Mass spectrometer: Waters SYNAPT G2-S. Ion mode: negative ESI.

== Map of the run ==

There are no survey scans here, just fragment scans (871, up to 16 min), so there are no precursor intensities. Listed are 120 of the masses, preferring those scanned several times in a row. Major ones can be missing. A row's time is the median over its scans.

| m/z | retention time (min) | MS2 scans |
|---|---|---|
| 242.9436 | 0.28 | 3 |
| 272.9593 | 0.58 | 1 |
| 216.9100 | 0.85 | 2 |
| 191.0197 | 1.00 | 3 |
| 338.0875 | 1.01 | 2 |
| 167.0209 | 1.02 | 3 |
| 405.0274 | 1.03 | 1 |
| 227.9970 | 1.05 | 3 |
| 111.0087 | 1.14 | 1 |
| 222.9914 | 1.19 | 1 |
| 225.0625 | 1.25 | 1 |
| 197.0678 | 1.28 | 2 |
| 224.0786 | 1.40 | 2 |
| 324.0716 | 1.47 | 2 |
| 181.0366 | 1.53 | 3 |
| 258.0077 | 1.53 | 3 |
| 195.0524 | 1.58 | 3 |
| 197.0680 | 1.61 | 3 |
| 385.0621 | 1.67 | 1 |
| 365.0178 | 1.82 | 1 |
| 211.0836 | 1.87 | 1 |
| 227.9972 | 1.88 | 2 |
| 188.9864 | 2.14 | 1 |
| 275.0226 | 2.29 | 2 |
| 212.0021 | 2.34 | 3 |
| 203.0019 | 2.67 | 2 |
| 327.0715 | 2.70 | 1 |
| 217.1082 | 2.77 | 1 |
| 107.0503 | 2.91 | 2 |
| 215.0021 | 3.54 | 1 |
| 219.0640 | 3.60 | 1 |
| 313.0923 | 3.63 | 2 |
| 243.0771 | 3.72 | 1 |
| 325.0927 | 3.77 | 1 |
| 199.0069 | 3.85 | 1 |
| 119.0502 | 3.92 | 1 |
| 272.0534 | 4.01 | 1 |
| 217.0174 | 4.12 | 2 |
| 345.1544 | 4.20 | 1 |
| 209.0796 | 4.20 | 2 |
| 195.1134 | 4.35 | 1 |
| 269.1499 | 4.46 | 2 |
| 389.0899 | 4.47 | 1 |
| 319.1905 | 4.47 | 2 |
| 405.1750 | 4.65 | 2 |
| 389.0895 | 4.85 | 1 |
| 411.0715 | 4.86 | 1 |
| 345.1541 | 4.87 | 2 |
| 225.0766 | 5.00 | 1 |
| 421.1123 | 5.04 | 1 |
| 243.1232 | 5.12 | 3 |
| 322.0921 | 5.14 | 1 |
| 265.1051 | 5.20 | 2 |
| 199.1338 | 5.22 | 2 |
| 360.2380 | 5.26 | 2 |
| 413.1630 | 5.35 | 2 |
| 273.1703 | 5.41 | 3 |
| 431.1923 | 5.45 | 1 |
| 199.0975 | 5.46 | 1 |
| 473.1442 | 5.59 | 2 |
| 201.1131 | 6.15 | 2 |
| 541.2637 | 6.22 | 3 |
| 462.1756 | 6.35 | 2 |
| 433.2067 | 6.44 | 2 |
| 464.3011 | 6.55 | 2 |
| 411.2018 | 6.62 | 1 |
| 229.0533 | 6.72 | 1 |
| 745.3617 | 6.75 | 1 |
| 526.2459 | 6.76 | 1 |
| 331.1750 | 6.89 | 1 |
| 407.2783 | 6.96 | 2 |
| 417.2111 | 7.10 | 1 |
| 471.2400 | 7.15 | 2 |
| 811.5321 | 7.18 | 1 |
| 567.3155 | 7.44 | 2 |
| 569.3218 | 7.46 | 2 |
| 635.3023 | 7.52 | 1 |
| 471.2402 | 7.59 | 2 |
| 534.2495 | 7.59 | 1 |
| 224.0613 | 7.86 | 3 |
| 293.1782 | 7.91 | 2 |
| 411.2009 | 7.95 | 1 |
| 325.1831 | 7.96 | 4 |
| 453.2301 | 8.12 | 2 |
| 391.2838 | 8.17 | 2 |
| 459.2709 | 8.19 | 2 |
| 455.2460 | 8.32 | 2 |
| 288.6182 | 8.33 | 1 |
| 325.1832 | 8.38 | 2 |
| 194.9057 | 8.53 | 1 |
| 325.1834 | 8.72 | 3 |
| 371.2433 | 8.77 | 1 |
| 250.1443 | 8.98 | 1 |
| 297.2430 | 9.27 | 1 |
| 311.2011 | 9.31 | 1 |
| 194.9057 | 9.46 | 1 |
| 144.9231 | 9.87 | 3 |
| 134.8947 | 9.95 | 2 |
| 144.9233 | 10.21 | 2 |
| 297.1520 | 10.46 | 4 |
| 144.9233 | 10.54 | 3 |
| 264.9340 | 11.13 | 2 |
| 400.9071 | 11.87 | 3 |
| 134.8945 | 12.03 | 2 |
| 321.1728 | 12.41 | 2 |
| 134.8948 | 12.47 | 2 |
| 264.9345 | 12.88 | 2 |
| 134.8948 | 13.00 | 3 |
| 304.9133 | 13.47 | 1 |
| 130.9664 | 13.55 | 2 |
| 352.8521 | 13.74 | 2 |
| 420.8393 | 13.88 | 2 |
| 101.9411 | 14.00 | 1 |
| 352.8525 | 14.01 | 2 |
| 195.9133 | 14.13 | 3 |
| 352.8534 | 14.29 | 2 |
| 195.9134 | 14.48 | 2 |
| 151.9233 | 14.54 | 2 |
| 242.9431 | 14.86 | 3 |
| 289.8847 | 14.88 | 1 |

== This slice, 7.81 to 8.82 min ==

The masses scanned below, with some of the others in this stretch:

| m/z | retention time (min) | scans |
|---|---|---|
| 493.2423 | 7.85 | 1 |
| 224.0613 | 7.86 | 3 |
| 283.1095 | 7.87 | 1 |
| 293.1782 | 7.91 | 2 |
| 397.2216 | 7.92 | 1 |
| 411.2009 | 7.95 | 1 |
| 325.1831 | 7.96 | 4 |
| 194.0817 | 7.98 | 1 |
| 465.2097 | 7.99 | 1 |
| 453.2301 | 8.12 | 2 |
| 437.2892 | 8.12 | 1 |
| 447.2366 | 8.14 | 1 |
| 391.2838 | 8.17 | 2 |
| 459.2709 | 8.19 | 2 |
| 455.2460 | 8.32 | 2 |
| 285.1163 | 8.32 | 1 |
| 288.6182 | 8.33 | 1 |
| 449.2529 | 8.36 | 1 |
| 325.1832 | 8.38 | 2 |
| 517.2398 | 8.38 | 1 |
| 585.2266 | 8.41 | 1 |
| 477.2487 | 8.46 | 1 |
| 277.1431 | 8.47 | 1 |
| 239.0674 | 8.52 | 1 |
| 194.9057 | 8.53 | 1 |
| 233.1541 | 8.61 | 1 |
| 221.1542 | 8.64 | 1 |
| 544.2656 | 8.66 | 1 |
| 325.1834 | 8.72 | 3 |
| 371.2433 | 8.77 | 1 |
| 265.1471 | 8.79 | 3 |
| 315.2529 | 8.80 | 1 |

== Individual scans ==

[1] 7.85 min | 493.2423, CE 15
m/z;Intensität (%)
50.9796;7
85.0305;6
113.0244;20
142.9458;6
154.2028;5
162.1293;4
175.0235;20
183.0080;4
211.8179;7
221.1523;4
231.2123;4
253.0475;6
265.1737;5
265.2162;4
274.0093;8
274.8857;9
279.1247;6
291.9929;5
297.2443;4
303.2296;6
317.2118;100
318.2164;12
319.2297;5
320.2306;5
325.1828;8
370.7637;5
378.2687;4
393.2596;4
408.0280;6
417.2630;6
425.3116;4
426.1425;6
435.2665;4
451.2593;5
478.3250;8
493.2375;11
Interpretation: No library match. No confident formula. Losses from the precursor: C6H8O6 to 317.2118.

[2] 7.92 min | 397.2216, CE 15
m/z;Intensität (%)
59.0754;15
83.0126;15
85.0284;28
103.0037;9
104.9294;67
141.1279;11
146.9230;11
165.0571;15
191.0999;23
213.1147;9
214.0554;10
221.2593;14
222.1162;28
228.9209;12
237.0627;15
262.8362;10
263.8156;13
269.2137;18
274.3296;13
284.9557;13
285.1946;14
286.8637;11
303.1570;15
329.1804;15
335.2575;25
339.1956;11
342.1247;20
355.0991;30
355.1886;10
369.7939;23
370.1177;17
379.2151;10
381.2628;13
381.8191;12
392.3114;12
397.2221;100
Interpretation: Ion formula probably C21H33O7-. A better scan would help confirm this. Much of the strong signal is not assigned to this ion.

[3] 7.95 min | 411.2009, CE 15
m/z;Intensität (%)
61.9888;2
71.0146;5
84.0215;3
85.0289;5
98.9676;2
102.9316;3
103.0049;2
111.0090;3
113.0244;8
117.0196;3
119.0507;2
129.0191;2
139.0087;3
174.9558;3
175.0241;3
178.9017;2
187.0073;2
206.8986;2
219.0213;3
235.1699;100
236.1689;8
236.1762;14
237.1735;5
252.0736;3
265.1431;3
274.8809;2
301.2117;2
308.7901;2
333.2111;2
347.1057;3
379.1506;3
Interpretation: Ion formula probably C21H31O8-. A better scan would help confirm this.
Peak formulas, by exact mass:
  71.0146 C3H3O2-
  85.0289 C4H5O2-
  113.0244 C5H5O3-
  235.1699 C15H23O2-

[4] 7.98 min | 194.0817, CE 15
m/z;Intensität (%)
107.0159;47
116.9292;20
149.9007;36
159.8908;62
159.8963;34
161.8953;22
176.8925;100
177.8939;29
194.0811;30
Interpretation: The ion is C10H12NO3-. A better scan would help confirm this. Much of the strong signal is not assigned to this ion.

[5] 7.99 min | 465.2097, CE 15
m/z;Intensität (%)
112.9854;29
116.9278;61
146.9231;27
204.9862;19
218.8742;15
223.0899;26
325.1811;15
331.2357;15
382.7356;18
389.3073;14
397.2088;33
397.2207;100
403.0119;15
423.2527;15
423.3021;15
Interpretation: Ion formula probably C22H34NaO9-. This ion alone may not settle the call. Much of the strong signal is not assigned to this ion.

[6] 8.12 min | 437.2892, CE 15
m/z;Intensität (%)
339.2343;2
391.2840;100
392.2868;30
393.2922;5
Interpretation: The ion is C25H41O6-. Class: Steroids and steroid derivatives. A better scan would help confirm this.
Peak formulas, by exact mass:
  391.2840 C24H39O4- loss of CH2O2

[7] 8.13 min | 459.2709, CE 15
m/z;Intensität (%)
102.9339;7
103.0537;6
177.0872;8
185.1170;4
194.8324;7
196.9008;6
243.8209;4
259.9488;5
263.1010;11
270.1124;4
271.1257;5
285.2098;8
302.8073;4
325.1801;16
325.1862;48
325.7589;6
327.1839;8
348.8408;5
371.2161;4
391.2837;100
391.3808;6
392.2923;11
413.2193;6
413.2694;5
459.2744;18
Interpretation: The ion is C25H40NaO6-. This ion alone may not settle the call.
Peak formulas, by exact mass:
  325.1801 C19H26NaO3-
  327.1839 C17H27O6-
  413.2694 C24H38NaO4- loss of CH2O2
  459.2744 precursor

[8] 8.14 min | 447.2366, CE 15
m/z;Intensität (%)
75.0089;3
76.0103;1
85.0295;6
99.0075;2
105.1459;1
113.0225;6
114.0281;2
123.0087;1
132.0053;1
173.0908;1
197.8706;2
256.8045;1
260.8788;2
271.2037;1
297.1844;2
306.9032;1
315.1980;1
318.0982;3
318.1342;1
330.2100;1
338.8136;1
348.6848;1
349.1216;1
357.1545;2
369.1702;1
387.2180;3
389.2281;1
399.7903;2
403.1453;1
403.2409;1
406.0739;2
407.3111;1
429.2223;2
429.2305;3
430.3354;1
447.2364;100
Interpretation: Ion formula probably C25H35O7-.

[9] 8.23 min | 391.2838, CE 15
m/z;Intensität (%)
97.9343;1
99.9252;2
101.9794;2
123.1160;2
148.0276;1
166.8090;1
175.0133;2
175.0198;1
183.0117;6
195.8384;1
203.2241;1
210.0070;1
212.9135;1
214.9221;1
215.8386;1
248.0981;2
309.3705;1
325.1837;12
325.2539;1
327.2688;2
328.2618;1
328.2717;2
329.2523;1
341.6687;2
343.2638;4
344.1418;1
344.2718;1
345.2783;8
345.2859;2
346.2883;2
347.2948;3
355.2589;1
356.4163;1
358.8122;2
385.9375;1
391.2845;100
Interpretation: Ion formula probably C24H39O4-.

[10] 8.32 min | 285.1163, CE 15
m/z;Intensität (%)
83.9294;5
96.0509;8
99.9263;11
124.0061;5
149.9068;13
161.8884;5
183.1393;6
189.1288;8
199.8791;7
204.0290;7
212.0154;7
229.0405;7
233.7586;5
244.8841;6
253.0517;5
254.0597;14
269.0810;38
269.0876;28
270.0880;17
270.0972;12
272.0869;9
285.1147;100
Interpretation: Ion formula probably C14H21O4S-.

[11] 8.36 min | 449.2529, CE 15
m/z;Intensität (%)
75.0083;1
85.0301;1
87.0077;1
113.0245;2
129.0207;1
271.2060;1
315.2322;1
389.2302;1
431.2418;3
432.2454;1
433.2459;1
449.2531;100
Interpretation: Ion formula probably C25H37O7-.
Peak formulas, by exact mass:
  75.0083 C2H3O3-
  85.0301 C4H5O2-
  87.0077 C3H3O3-
  113.0245 C5H5O3-
  271.2060 C19H27O-
  315.2322 C21H31O2-
  389.2302 C23H33O5- loss of C2H4O2
  431.2418 C25H35O6- loss of H2O
  449.2531 precursor

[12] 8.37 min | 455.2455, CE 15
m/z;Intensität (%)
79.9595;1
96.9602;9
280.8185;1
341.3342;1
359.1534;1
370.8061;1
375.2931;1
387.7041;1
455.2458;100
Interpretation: C24H39O6S-; most likely C24H40O6S as [M-H]-. No structure assigned.
Peak formulas, by exact mass:
  96.9602 HO4S-
  359.1534 C17H27O6S- loss of C7H12
  375.2931 C24H39O3- loss of SO3
  455.2458 precursor
Possible structures for C24H40O6S [M-H]- (probability):
  SLCA - Sulfolithocholic acid, CC(CCC(=O)O)C1CCC2C3CCC4CC(OS(=O)(=O)O)CCC4(C)C3CCC12C: 0.27
  other: 0.73

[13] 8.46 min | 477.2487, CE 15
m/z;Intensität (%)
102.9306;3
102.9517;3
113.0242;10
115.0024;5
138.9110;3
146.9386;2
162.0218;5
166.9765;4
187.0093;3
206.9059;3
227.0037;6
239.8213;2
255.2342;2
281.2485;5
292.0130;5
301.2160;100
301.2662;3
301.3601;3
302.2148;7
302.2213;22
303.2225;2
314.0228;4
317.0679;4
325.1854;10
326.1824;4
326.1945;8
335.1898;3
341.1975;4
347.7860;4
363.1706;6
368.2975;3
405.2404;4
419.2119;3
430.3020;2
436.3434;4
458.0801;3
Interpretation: Ion formula probably C26H37O8-.
Peak formulas, by exact mass:
  113.0242 C5H5O3-
  115.0024 C4H3O4-
  281.2485 C18H33O2-
  301.2160 C20H29O2-
  325.1854 C14H29O8-
  341.1975 C18H29O6-

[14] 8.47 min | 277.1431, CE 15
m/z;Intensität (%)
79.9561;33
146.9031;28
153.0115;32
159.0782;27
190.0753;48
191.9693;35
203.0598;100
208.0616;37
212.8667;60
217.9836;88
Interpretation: Ion formula probably C16H21O4-. A better scan would help confirm this. Much of the strong signal is not assigned to this ion.

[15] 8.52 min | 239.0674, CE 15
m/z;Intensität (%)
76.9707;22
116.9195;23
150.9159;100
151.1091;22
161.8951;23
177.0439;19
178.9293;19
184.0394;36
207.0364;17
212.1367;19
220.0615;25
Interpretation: The ion is C10H11N2O5-. A better scan would help confirm this. Much of the strong signal is not assigned to this ion.

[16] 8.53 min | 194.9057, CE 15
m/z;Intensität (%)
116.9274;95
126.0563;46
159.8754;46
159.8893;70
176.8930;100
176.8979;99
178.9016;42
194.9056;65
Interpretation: Likely inorganic or metal-containing ion. A better scan would help confirm this.

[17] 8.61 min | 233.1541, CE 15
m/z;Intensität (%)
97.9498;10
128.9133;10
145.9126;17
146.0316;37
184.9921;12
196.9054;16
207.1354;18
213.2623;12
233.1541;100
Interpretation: The ion is C15H21O2-. A better scan would help confirm this. Much of the strong signal is not assigned to this ion.

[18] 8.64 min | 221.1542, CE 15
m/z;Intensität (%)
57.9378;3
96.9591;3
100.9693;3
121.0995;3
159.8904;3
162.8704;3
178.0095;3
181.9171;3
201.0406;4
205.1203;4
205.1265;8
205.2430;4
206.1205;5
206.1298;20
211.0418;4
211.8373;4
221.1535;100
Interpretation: C14H21O2-; most likely C14H22O2 as [M-H]-. No structure assigned.

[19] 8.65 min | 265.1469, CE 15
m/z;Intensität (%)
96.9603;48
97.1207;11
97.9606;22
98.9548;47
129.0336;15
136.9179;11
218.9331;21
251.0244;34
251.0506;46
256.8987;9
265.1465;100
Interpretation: Ion formula probably C12H25O4S-. A better scan would help confirm this. Much of the strong signal is not assigned to this ion.

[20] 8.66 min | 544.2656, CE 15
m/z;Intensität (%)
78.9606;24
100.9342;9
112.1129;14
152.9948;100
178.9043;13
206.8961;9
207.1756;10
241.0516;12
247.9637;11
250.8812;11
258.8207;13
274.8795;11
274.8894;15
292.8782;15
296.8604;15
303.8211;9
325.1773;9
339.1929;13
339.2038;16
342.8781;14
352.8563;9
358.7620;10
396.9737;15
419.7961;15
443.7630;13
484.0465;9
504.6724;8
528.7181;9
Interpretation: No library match. Formula candidates: C26H43NO9P- 0.10.

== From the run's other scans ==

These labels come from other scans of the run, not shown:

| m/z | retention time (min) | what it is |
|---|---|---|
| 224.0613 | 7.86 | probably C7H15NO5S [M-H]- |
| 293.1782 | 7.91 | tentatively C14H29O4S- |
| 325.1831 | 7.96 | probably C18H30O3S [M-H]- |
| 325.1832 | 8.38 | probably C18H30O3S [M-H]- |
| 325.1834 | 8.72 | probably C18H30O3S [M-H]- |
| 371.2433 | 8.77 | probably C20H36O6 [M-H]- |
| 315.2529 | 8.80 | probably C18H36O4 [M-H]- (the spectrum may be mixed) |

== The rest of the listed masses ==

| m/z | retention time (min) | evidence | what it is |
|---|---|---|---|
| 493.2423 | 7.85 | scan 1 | unlabelled |
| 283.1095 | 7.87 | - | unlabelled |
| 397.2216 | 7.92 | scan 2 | tentatively C21H33O7- (the spectrum may be mixed) |
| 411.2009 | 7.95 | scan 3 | tentatively C21H31O8- |
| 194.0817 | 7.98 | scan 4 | probably C10H12NO3- (the spectrum may be mixed) |
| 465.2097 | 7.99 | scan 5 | tentatively C22H34NaO9- (the spectrum may be mixed) |
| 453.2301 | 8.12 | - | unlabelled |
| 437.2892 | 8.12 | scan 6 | probably C25H41O6- |
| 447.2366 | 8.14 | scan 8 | tentatively C25H35O7- |
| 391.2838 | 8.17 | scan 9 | tentatively C24H39O4- |
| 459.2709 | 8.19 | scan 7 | probably C25H40NaO6- |
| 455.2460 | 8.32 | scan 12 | probably C24H40O6S [M-H]- |
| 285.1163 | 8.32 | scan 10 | tentatively C14H21O4S- |
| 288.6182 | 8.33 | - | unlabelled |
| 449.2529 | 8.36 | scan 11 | tentatively C25H37O7- |
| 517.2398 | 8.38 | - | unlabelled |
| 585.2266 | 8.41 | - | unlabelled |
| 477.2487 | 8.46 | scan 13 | tentatively C26H37O8- |
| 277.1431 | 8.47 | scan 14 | tentatively C16H21O4- (the spectrum may be mixed) |
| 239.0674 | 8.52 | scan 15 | probably C10H11N2O5- (the spectrum may be mixed) |
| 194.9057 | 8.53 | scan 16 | probably an inorganic or metal-containing ion |
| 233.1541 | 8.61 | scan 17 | probably C15H21O2- (the spectrum may be mixed) |
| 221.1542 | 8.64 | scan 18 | probably C14H22O2 [M-H]- |
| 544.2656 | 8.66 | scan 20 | unlabelled |
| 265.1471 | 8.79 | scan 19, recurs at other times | tentatively C12H25O4S- (the spectrum may be mixed) (perhaps background, or a peak's tail) |